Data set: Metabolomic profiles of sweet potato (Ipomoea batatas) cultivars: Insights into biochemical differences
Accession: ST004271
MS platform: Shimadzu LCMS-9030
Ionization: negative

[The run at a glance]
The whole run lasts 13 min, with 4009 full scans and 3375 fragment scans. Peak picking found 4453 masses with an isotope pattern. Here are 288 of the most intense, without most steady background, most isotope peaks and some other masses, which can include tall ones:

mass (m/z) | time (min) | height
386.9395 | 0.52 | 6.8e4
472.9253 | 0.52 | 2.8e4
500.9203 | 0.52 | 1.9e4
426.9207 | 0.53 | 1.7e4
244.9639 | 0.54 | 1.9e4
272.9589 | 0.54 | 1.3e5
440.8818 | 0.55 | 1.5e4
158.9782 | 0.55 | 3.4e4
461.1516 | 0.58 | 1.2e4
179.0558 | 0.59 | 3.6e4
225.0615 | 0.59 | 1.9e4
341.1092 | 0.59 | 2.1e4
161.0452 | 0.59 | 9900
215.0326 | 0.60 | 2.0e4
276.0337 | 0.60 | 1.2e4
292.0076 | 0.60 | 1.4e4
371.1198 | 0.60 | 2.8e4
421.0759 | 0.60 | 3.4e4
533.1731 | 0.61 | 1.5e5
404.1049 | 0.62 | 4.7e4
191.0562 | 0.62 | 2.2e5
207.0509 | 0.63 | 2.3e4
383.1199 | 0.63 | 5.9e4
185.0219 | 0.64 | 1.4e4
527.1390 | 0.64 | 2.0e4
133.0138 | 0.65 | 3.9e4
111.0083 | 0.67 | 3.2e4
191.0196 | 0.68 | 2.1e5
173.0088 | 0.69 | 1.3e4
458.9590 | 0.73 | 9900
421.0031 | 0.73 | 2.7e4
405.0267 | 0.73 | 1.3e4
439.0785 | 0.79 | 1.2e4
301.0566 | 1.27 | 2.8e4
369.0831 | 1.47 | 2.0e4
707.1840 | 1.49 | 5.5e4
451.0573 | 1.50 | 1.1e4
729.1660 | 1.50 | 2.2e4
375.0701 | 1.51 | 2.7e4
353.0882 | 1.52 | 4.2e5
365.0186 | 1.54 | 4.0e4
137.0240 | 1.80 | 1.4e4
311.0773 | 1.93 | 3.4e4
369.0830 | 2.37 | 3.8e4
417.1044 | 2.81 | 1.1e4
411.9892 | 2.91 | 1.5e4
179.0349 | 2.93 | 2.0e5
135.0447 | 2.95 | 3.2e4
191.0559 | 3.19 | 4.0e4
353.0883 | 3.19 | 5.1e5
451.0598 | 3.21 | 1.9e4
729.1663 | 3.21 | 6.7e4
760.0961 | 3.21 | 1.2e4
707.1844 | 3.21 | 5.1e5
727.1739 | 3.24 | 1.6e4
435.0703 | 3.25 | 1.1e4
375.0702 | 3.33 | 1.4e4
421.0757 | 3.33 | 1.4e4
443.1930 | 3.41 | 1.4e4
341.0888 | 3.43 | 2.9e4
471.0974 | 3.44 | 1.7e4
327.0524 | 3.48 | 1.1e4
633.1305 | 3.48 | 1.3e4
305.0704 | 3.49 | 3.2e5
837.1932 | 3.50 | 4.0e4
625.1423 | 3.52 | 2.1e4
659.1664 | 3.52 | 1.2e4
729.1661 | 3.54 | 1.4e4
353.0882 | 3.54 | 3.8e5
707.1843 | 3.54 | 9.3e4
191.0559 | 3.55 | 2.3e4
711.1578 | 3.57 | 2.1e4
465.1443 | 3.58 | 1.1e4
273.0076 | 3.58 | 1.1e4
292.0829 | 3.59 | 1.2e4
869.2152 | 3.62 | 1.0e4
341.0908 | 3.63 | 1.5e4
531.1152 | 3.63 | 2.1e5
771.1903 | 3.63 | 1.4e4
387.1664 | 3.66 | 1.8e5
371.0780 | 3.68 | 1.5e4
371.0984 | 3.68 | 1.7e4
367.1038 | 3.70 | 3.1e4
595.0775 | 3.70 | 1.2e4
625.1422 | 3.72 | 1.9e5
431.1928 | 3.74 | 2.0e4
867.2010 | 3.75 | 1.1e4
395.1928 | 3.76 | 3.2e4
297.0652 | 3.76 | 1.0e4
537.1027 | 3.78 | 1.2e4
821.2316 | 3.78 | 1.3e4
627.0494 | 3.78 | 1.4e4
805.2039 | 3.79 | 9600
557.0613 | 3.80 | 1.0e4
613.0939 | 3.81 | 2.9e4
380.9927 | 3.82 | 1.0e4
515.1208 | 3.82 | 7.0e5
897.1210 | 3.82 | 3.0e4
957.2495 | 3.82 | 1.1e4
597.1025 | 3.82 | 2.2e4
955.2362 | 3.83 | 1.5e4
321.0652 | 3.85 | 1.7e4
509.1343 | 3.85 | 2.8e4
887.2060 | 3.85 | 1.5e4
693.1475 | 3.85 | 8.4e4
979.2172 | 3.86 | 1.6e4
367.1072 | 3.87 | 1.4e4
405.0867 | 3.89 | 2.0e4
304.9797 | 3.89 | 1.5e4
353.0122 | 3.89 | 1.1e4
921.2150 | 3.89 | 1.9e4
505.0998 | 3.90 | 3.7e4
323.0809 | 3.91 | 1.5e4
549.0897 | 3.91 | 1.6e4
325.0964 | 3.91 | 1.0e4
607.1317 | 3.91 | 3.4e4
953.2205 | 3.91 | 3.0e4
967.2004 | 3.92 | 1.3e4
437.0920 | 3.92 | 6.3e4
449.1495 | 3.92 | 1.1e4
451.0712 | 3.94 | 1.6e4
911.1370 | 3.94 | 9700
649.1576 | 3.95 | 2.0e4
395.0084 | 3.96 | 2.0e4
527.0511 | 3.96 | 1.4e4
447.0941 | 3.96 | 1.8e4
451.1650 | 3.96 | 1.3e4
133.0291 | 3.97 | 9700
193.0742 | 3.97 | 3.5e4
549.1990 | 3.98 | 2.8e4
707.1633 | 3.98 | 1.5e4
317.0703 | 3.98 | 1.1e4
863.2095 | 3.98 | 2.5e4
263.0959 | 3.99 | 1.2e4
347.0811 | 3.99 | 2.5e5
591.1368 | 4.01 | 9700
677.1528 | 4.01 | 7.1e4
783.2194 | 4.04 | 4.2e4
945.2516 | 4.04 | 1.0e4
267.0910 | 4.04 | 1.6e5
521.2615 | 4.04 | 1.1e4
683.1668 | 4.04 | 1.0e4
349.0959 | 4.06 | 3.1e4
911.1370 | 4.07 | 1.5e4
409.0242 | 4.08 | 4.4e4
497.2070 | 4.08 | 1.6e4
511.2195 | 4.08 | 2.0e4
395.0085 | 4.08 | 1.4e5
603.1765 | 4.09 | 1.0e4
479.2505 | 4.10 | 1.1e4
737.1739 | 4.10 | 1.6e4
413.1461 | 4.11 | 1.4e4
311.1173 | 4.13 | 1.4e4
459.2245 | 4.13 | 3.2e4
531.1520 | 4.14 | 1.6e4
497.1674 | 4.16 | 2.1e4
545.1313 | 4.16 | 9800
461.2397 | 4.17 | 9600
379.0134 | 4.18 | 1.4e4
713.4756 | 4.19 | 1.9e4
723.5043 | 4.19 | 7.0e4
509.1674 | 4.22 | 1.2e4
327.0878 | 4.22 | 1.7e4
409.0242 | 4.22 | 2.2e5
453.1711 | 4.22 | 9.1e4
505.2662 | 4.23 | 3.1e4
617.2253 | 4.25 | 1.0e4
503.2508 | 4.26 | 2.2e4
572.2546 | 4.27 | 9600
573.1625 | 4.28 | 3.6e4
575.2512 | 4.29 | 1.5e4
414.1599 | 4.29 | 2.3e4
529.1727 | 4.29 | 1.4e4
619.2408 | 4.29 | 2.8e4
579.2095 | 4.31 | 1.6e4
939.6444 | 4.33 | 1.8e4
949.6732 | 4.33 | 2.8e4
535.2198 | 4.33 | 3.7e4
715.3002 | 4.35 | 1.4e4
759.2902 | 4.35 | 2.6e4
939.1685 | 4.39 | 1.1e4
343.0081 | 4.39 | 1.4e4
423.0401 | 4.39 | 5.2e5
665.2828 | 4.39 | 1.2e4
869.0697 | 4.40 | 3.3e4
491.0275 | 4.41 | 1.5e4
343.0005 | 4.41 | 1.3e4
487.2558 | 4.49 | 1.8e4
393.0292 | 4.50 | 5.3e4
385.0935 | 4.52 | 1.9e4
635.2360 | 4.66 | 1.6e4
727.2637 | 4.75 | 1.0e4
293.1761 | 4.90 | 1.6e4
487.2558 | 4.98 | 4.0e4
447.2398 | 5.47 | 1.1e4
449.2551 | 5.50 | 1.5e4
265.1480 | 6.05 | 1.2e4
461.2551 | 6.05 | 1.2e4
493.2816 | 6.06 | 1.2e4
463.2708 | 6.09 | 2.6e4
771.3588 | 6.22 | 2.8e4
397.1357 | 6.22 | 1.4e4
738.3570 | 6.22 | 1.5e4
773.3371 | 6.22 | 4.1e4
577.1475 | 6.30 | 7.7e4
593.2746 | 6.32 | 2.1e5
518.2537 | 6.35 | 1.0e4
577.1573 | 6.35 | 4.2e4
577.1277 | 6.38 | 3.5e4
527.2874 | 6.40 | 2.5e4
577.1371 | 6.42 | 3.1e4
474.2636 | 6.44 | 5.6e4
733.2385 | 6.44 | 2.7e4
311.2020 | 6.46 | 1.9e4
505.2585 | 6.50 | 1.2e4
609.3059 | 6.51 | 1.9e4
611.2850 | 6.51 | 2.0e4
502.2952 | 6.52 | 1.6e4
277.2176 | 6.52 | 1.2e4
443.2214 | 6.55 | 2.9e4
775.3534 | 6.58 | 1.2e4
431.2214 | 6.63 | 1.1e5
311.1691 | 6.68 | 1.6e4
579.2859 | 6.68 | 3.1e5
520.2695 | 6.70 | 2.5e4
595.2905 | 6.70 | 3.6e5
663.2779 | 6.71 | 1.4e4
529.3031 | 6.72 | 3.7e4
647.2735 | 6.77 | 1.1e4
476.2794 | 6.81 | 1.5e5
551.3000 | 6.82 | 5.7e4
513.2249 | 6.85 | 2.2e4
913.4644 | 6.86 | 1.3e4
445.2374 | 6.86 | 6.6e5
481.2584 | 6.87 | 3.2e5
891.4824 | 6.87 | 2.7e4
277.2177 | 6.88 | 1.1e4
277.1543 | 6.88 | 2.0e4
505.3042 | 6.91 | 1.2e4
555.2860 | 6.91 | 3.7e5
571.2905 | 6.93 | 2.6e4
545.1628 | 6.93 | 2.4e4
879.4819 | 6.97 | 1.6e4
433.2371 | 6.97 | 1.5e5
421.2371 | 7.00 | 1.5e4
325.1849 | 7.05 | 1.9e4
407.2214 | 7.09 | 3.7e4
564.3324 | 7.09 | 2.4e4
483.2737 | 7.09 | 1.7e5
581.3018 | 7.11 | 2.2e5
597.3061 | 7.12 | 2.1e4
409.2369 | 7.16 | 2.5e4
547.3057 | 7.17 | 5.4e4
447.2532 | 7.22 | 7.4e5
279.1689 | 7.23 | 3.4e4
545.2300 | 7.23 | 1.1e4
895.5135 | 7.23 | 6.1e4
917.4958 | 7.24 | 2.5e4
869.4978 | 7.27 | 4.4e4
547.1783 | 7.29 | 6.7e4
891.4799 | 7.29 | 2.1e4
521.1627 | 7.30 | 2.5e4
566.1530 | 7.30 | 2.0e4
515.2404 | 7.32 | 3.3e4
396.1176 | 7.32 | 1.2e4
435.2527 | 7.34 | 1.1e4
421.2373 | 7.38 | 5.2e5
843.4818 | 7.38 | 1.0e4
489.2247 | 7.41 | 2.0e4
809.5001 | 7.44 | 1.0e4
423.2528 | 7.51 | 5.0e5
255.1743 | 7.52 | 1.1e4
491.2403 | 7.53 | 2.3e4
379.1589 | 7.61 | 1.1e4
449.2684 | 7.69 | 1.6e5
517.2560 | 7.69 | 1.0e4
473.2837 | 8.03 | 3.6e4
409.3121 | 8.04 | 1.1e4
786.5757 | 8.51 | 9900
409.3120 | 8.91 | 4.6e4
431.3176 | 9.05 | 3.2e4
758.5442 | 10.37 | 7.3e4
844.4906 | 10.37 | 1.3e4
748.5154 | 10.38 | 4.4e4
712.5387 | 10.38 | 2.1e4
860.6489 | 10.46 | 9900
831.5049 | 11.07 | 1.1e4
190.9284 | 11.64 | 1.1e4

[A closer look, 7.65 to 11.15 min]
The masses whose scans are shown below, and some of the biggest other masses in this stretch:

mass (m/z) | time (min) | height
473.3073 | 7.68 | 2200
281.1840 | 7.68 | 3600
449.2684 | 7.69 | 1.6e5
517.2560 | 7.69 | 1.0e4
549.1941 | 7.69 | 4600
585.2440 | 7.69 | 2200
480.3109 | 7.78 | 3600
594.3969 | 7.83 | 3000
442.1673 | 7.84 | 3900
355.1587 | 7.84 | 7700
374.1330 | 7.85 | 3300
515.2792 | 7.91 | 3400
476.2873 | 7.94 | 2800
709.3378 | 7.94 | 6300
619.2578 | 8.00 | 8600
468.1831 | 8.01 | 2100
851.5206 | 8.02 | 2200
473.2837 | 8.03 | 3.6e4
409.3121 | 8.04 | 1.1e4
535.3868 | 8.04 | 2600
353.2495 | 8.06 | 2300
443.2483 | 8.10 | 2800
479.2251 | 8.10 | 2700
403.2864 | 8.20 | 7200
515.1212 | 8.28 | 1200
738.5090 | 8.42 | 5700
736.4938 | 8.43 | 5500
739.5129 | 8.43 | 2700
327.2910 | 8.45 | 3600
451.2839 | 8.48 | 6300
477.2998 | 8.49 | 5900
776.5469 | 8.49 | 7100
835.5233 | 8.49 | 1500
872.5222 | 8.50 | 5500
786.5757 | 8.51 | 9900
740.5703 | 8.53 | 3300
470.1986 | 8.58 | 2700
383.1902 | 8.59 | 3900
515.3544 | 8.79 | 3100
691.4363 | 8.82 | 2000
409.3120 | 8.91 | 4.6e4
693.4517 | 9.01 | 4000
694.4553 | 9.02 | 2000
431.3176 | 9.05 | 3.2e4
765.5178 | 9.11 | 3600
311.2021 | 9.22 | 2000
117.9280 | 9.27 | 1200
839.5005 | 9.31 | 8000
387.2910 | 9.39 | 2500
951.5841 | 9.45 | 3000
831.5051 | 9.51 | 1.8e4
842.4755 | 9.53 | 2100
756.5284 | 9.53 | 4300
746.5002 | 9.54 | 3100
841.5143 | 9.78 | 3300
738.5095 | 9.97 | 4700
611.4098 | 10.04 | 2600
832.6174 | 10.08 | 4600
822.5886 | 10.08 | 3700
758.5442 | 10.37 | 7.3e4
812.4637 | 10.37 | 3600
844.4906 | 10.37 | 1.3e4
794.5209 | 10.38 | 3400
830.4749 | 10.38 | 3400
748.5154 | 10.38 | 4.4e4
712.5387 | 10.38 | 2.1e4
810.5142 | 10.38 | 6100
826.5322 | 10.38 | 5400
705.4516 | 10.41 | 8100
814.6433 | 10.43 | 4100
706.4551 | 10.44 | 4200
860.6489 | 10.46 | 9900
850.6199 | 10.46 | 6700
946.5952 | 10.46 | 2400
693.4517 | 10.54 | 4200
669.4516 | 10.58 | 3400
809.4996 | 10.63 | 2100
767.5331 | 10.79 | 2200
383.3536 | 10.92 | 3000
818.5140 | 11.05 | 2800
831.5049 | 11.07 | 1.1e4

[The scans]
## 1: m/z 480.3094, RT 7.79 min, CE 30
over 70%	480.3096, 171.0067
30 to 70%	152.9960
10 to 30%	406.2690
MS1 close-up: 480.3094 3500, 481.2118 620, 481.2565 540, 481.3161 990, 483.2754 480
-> Composition C23H47NO7P-; not identified further.
Assigned peaks: 152.9960: C3H6O5P- | 171.0067: C3H8O6P- | 480.3096: C23H47NO7P- (precursor)

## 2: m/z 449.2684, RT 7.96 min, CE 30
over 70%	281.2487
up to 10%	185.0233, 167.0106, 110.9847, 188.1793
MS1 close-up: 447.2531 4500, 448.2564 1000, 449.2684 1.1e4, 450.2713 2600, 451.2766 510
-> C22H42O7P-; most likely C22H43O7P as [M-H]-. No structure assigned.
Chance of each structure for C22H43O7P [M-H]-: CCCCCCCCC=CCCCCCCCC(=O)OCC(O)COP(=O)(O)OC: 0.47 | CCCCCCCCC=CCCCCCCCC(=O)OC(CO)COP(=O)(O)OC: 0.17 | (2-methoxy-3-phosphonooxypropyl) (Z)-octadec-9-enoate, CCCCCCCCC=CCCCCCCCC(=O)OCC(COP(=O)(O)O)OC: 0.04 | something else: 0.32
Assigned peaks: 167.0106: C4H8O5P- | 281.2487: C18H33O2-

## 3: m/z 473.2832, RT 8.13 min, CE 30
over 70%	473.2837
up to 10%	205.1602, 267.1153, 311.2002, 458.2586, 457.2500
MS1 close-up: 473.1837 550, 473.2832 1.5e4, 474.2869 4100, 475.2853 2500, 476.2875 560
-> Composition C28H42O4P-; not identified further.
Assigned peaks: 205.1602: C14H21O- | 267.1153: C14H20O3P- | 457.2500: C27H38O4P- (loss of CH4) | 458.2586: C27H39O4P-• | 473.2837: C28H42O4P- (precursor)

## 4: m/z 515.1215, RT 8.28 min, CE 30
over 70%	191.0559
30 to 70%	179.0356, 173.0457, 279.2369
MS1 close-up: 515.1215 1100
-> Isochlorogenic acid A, O=C(C=Cc1ccc(O)c(O)c1)OC1CC(O)(C(=O)O)CC(OC(=O)C=Cc2ccc(O)c(O)c2)C1O or a close isomer (C25H24O12, [M-H]-).
Chance of each structure for C25H24O12 [M-H]-: Isochlorogenic acid A, O=C(C=Cc1ccc(O)c(O)c1)OC1CC(O)(C(=O)O)CC(OC(=O)C=Cc2ccc(O)c(O)c2)C1O: 0.16 | Cynarin, O=C(C=Cc1ccc(O)c(O)c1)OC1CC(OC(=O)C=Cc2ccc(O)c(O)c2)(C(=O)O)CC(O)C1O: 0.16 | 3,4-di-O-caffeoylquinic acid, O=C(C=Cc1ccc(O)c(O)c1)OC1CC(O)(C(=O)O)CC(O)C1OC(=O)C=Cc1ccc(O)c(O)c1: 0.13 | O=C(C=Cc1ccc(O)c(O)c1)OC1CC(OC(=O)C=Cc2ccc(O)c(O)c2)C(O)C(O)(C(=O)O)C1: 0.06 | 1,4-Dicaffeoylquinic acid, O=C(C=Cc1ccc(O)c(O)c1)OC1C(O)CC(OC(=O)C=Cc2ccc(O)c(O)c2)(C(=O)O)CC1O: 0.05 | something else: 0.44
Assigned peaks: 173.0457: C7H9O5- | 179.0356: C9H7O4- | 191.0559: C7H11O6-

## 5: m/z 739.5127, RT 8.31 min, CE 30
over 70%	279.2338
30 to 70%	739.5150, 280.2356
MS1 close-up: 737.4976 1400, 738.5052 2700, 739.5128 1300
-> [M-H]- of C41H74NO8P; a weak lead is CCCC=CCC=CCCCCCCCC(=O)NCCOP(=O)(O)OCC(O)COC(=O)CCCCCCCCCC=CCC=CCCCCC or something close to it. What was isolated is the M+1 isotope of that ion.

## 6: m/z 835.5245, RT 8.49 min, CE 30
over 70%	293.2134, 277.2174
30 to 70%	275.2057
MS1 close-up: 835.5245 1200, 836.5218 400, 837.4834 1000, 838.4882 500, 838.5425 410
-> Best ion formula, uncertain: C43H78O13P-. What was isolated is the M+2 isotope of that ion.

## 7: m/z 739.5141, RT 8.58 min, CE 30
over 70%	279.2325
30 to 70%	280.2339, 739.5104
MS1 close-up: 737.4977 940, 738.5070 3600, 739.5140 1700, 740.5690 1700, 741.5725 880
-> [M-H]- of C41H74NO8P; a weak lead is CCCC=CCC=CCCCCCCCC(=O)NCCOP(=O)(O)OCC(O)COC(=O)CCCCCCCCCC=CCC=CCCCCC or something close to it. What was isolated is the M+1 isotope of that ion.

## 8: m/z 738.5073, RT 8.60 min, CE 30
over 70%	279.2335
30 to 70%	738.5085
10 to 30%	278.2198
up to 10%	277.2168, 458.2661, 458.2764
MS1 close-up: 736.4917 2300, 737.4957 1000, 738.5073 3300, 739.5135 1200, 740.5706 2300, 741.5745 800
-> C41H73NO8P-; most likely C41H74NO8P as [M-H]-. No structure assigned.
Assigned peaks: 277.2168: C18H29O2- | 279.2335: C18H31O2- | 458.2661: C23H41NO6P- | 738.5085: C41H73NO8P- (precursor)

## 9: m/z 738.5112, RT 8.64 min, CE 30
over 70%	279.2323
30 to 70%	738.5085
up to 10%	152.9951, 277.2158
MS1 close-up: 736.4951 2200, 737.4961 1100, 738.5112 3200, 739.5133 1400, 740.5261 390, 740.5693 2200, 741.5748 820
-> C41H73NO8P-; most likely C41H74NO8P as [M-H]-. No structure assigned.
Assigned peaks: 152.9951: C3H6O5P- | 279.2323: C18H31O2- | 738.5085: C41H73NO8P- (precursor)

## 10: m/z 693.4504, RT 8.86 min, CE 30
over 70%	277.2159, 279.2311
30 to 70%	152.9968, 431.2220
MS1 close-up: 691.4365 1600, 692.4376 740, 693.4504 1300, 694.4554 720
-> [M+Na-2H]- of PA 34:2, C37H69O8P. This ion alone may not settle the call.
Assigned peaks: 277.2159: C18H29O2- | 279.2311: C16H32NaO2-

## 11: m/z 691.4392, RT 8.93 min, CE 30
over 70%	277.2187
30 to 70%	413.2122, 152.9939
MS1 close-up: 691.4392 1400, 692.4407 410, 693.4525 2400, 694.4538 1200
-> Composition C39H64O8P-; not identified further. This scan alone may not settle the call.

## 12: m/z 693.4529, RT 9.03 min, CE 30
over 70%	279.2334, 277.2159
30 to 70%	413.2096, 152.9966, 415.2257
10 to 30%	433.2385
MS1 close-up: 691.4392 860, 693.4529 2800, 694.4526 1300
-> Level 3: PA 18:2_18:3 | C39H67O8P | [M-H]-.
Assigned peaks: 152.9966: C3H6O5P- | 277.2159: C18H29O2- | 279.2334: C18H31O2- | 413.2096: C21H34O6P- | 415.2257: C21H36O6P-

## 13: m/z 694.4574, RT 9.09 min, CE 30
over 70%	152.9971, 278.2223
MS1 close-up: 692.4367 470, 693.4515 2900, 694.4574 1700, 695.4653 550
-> Best ion formula, uncertain: C39H66O8P-. What was isolated is the M+1 isotope of that ion.

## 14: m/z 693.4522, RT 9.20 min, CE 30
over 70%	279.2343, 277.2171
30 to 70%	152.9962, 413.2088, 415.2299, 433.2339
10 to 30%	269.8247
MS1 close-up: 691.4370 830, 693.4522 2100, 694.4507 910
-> Lipid: PA 18:2_18:3 (C39H67O8P, [M-H]-).
Assigned peaks: 152.9962: C3H6O5P- | 277.2171: C18H29O2- | 413.2088: C21H34O6P- | 433.2339: C21H38O7P-

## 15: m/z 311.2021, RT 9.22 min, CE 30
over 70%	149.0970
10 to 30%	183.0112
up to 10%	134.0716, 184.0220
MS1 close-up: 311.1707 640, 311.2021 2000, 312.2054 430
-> C21H27O2-; most likely C21H28O2 as [M-H]-. No structure assigned.
Chance of each structure for C21H28O2 [M-H]-: 2-[(3,5-diethyl-2-hydroxyphenyl)methyl]-4,6-diethylphenol, CCc1cc(CC)c(O)c(Cc2cc(CC)cc(CC)c2O)c1: 0.13 | 4-tert-butyl-2-[(5-tert-butyl-2-hydroxyphenyl)methyl]phenol, CC(C)(C)c1ccc(O)c(Cc2cc(C(C)(C)C)ccc2O)c1: 0.06 | Cc1ccc(C(C)C)c(O)c1Cc1c(C)ccc(C(C)C)c1O: 0.05 | something else: 0.76
Assigned peaks: 149.0970: C10H13O-

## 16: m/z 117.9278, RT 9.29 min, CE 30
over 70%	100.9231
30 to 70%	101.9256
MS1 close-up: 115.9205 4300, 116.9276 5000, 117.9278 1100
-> Likely inorganic or metal-containing ion.

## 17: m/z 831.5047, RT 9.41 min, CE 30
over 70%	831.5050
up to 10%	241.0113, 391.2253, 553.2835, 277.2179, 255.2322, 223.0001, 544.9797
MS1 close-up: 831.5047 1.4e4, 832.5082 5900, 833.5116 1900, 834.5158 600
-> The fragments point to phosphatidylinositol: PI 16:0_18:3, C43H77O13P, [M-H]-.
Assigned peaks: 223.0001: C6H8O7P- | 241.0113: C6H10O8P- | 255.2322: C16H31O2- | 277.2179: C18H29O2- | 391.2253: C19H36O6P- | 831.5050: C43H76O13P- (precursor)

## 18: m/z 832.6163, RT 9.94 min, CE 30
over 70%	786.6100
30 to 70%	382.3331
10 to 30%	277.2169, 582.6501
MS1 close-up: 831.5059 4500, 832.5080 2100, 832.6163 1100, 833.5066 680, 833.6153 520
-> Composition C45H86NO12-; not identified further.
Assigned peaks: 277.2169: C18H29O2- | 382.3331: C23H44NO3- | 786.6100: C44H84NO10- (loss of CH2O2)

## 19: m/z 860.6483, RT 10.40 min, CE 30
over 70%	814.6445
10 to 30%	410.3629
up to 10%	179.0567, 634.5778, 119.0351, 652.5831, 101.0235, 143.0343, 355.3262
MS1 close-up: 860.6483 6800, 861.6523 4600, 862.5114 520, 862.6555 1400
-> Composition C47H90NO12-; not identified further.

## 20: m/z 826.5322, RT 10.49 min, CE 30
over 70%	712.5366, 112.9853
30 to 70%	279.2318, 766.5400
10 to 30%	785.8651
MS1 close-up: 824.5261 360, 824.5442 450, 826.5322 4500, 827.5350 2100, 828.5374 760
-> Composition C42H77NNaO13-; not identified further. This ion alone may not settle the call.
Assigned peaks: 112.9853: C2H2NaO4- | 279.2318: C18H31O2- | 712.5366: C40H74NO9-

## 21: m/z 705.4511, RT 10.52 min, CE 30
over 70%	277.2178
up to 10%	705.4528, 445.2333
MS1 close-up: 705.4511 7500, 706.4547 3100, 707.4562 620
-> C40H66O8P-; most likely C40H67O8P as [M-H]-. No structure assigned. Likely class: Glycerophospholipids.
Assigned peaks: 277.2178: C18H29O2- | 705.4528: C40H66O8P- (precursor)

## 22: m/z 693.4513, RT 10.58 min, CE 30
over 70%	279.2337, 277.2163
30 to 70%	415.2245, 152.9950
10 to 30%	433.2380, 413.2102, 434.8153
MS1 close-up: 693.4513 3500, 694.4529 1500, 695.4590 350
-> Lipid: PA 18:2_18:3 (C39H67O8P, [M-H]-). Chain lengths come from the fragments; sn-positions and double-bond positions are open.
Assigned peaks: 152.9950: C3H6O5P- | 277.2163: C18H29O2- | 413.2102: C21H34O6P- | 415.2245: C21H36O6P-

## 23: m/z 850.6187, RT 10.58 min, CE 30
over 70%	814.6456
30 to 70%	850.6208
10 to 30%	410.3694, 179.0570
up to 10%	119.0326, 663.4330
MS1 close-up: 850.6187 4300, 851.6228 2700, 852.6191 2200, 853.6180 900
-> Comes out with scan 19, and together they fit one molecule, C46H89NO10, as [M+HCOO]- there and [M+Cl]- here. That would make the ion C46H89ClNO10-.

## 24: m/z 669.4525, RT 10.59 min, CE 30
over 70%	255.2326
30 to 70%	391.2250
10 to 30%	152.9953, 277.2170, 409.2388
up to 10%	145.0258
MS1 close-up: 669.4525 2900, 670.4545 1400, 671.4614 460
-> Fragments are those of a phosphatidic acid. Mass fits PA 16:0_18:3, C37H67O8P, as [M-H]-.
Assigned peaks: 152.9953: C3H6O5P- | 255.2326: C16H31O2- | 277.2170: C18H29O2- | 391.2250: C19H36O6P-

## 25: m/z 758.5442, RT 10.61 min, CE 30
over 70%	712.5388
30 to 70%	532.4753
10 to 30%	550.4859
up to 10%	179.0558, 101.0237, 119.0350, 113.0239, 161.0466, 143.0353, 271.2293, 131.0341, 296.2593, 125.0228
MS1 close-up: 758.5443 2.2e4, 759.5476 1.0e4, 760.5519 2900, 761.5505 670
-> Composition C41H76NO11-; not identified further.

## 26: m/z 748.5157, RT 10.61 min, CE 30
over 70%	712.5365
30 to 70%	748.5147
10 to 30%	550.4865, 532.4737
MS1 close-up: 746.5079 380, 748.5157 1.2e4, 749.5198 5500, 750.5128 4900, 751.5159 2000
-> Comes out with scan 25, and the two masses fit one molecule, C40H75NO9, as [M+HCOO]- there and [M+Cl]- here. That would make the ion C40H75ClNO9-.
Assigned peaks: 532.4737: C34H62NO3- | 712.5365: C40H74NO9- (loss of HCl) | 748.5147: C40H75ClNO9- (precursor)

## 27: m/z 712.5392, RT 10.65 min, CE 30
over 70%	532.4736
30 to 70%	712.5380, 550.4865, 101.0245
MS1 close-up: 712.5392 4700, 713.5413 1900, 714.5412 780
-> Appears at about the same time as scan 26, and together they fit one molecule, C40H75NO9, as [M+Cl]- there and [M-H]- here. That would make the ion C40H74NO9-.
Assigned peaks: 101.0245: C4H5O3- | 532.4736: C34H62NO3- | 712.5380: C40H74NO9- (precursor)

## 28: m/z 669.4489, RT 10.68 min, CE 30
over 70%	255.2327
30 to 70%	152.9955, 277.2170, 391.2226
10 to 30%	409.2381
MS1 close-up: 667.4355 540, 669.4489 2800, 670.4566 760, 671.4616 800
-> phosphatidic acid; PA 16:0_18:3; C37H67O8P; [M-H]-.
Assigned peaks: 152.9955: C3H6O5P- | 255.2327: C16H31O2- | 277.2170: C18H29O2-

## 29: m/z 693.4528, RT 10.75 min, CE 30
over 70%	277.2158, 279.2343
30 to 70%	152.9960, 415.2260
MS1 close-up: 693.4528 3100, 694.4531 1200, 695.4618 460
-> Composition C39H66O8P-; not identified further. This scan alone may not settle the call.

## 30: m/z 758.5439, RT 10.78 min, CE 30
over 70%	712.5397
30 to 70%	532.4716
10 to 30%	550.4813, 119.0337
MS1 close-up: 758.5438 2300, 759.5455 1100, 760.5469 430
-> Comes out with scan 26, and the two masses fit one molecule, C40H75NO9, as [M+Cl]- there and [M+HCOO]- here. So this ion is probably C41H76NO11-.

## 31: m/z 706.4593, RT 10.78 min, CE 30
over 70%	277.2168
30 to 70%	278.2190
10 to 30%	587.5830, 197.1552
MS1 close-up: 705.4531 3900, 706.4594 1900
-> Best ion formula, uncertain: C36H70NO8P2-.
Assigned peaks: 197.1552: C12H21O2- | 277.2168: C18H29O2-

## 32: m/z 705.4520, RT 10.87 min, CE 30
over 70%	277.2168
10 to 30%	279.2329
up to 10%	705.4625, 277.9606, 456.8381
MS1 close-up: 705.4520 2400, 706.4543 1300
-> Likely CCC=CCC=CCC=CCCCCCCCC(=O)OCC(COP(=O)(O)OC)OC(=O)CCCCCCCC=CCC=CCC=CCC or a close isomer (C40H67O8P, [M-H]-).
Chance of each structure for C40H67O8P [M-H]-: CCC=CCC=CCC=CCCCCCCCC(=O)OCC(COP(=O)(O)OC)OC(=O)CCCCCCCC=CCC=CCC=CCC: 0.37 | CCC=CCC=CCC=CCC=CCCCCC(=O)OC(COC(=O)CCCCCCCC=CCC=CCCCCC)COP(=O)(O)OC: 0.12 | something else: 0.51
Assigned peaks: 277.2168: C18H29O2- | 279.2329: C18H31O2-

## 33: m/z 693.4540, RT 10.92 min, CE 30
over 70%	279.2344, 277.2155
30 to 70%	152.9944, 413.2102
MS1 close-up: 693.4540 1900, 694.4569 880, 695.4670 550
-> Composition C39H66O8P-; not identified further. This scan alone may not settle the call.

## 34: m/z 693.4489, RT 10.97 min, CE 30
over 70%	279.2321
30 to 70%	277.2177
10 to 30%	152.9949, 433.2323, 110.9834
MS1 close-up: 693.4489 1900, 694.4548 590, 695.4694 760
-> phosphatidic acid; PA 18:2_18:3; C39H67O8P; [M-H]-.
Assigned peaks: 152.9949: C3H6O5P- | 277.2177: C18H29O2- | 279.2321: C18H31O2-

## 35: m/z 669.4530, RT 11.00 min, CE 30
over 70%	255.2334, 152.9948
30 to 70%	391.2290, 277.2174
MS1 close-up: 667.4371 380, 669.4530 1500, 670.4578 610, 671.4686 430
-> Composition C37H66O8P-; not identified further. Likely class: Glycerophospholipids.
Assigned peaks: 152.9948: C3H6O5P- | 255.2334: C16H31O2- | 277.2174: C18H29O2-

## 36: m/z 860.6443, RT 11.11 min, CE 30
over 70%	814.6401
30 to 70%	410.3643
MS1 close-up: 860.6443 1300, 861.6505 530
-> Composition C47H90NO12-; not identified further.
Assigned peaks: 410.3643: C25H48NO3- | 814.6401: C46H88NO10- (loss of CH2O2)

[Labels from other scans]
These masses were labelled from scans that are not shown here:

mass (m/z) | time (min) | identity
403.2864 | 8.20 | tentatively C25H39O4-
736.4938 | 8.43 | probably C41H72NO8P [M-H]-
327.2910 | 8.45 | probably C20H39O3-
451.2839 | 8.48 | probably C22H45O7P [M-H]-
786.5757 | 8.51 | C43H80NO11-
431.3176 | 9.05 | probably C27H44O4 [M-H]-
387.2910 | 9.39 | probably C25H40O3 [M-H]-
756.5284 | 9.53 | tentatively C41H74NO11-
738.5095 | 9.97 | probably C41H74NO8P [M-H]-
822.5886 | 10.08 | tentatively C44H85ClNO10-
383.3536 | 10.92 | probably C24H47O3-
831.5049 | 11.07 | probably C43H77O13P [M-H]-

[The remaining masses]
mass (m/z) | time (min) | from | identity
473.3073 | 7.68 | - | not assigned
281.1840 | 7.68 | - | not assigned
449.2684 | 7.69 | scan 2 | probably C22H43O7P [M-H]-
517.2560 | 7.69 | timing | probably [M-H+HCOONa]- of the molecule that gives 449.2684 (C22H43O7P)
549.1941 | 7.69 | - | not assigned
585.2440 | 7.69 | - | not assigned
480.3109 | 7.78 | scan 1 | C23H47NO7P-
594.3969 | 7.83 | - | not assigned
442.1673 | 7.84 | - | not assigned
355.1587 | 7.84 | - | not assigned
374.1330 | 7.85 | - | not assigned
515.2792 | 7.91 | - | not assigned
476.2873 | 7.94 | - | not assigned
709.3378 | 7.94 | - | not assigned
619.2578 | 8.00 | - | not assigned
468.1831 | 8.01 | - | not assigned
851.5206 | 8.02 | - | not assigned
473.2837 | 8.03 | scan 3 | C28H42O4P-
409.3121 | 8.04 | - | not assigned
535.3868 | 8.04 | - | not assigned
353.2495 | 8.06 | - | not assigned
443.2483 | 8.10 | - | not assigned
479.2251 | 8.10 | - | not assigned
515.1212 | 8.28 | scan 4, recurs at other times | Isochlorogenic acid A or an isomer, C25H24O12 [M-H]- (perhaps background, or a peak's tail)
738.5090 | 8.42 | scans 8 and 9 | probably C41H74NO8P [M-H]-
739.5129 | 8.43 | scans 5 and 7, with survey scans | probably an isotope peak of 738.5090
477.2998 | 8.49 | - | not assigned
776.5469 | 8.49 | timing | probably [M+Cl]- of the molecule that gives 786.5757 (C42H79NO9)
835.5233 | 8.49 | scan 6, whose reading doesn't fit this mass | not assigned
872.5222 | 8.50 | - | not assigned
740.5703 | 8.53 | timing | probably [M-H]- of the molecule that gives 786.5757 (C42H79NO9)
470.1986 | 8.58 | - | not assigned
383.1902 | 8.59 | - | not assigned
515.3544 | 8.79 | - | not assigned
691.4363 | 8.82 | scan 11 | probably C39H64O8P-
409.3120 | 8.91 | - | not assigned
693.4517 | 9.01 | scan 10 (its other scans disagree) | likely PA 34:2, C37H69O8P [M+Na-2H]-
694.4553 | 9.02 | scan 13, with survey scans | probably an isotope peak of 693.4517
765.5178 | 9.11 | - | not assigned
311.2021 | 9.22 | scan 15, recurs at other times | probably C21H28O2 [M-H]- (perhaps background, or a peak's tail)
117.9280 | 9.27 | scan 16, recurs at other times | probably an inorganic or metal-containing ion (perhaps background, or a peak's tail)
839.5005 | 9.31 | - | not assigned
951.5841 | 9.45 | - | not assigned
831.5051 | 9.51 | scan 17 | PI 16:0_18:3, C43H77O13P [M-H]-
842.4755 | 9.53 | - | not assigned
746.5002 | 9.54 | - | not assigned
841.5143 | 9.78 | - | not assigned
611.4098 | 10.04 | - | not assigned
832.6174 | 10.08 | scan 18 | C45H86NO12-
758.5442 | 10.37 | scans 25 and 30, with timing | probably [M+HCOO]- of the molecule that gives 748.5154 (C40H75NO9)
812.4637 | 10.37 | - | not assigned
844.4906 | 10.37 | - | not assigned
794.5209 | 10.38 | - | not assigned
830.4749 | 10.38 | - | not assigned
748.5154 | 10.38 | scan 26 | probably C40H75NO9 [M+Cl]-
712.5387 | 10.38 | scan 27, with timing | probably [M-H]- of the molecule that gives 748.5154 (C40H75NO9)
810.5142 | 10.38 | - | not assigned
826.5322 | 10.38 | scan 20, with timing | probably C42H77NNaO13-, though it may just be [M+CF3COO]- of the molecule that gives 748.5154 (C40H75NO9)
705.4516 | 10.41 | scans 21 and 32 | likely CCC=CCC=CCC=CCCCCCCCC(=O)OCC(COP(=O)(O)OC)OC(=O)CCCCCCCC=CCC=CCC=CCC or an isomer, C40H67O8P [M-H]-
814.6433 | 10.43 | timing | probably [M-H]- of the molecule that gives 860.6489 (C46H89NO10)
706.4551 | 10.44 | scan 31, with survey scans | probably an isotope peak of 705.4516, and not the ion that its scan alone suggests
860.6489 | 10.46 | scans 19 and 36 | probably C47H90NO12-, which with 814.6433 and 850.6199 fits [M+HCOO]- of C46H89NO10
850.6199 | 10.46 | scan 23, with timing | probably [M+Cl]- of the molecule that gives 860.6489 (C46H89NO10)
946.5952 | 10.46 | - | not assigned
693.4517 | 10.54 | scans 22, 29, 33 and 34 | PA 18:2_18:3, C39H67O8P [M-H]-
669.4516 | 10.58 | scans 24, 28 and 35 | PA 16:0_18:3, C37H67O8P [M-H]-
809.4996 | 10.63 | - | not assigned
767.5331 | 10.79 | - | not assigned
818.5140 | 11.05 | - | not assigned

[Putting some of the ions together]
- At 7.69 min, 2 masses probably come from one molecule, C22H43O7P: 449.2684 [M-H]- and 517.2560 [M-H+HCOONa]-.
- At 8.51 min, 3 masses probably come from one molecule, C42H79NO9: 786.5757 [M+HCOO]-, 740.5703 [M-H]- and 776.5469 [M+Cl]-.
- At 10.38 min, 3 masses probably come from one molecule, C40H75NO9: 748.5154 [M+Cl]-, 712.5387 [M-H]- and 758.5442 [M+HCOO]-.
- At 10.46 min, 3 masses probably come from one molecule, C46H89NO10: 860.6489 [M+HCOO]-, 814.6433 [M-H]- and 850.6199 [M+Cl]-.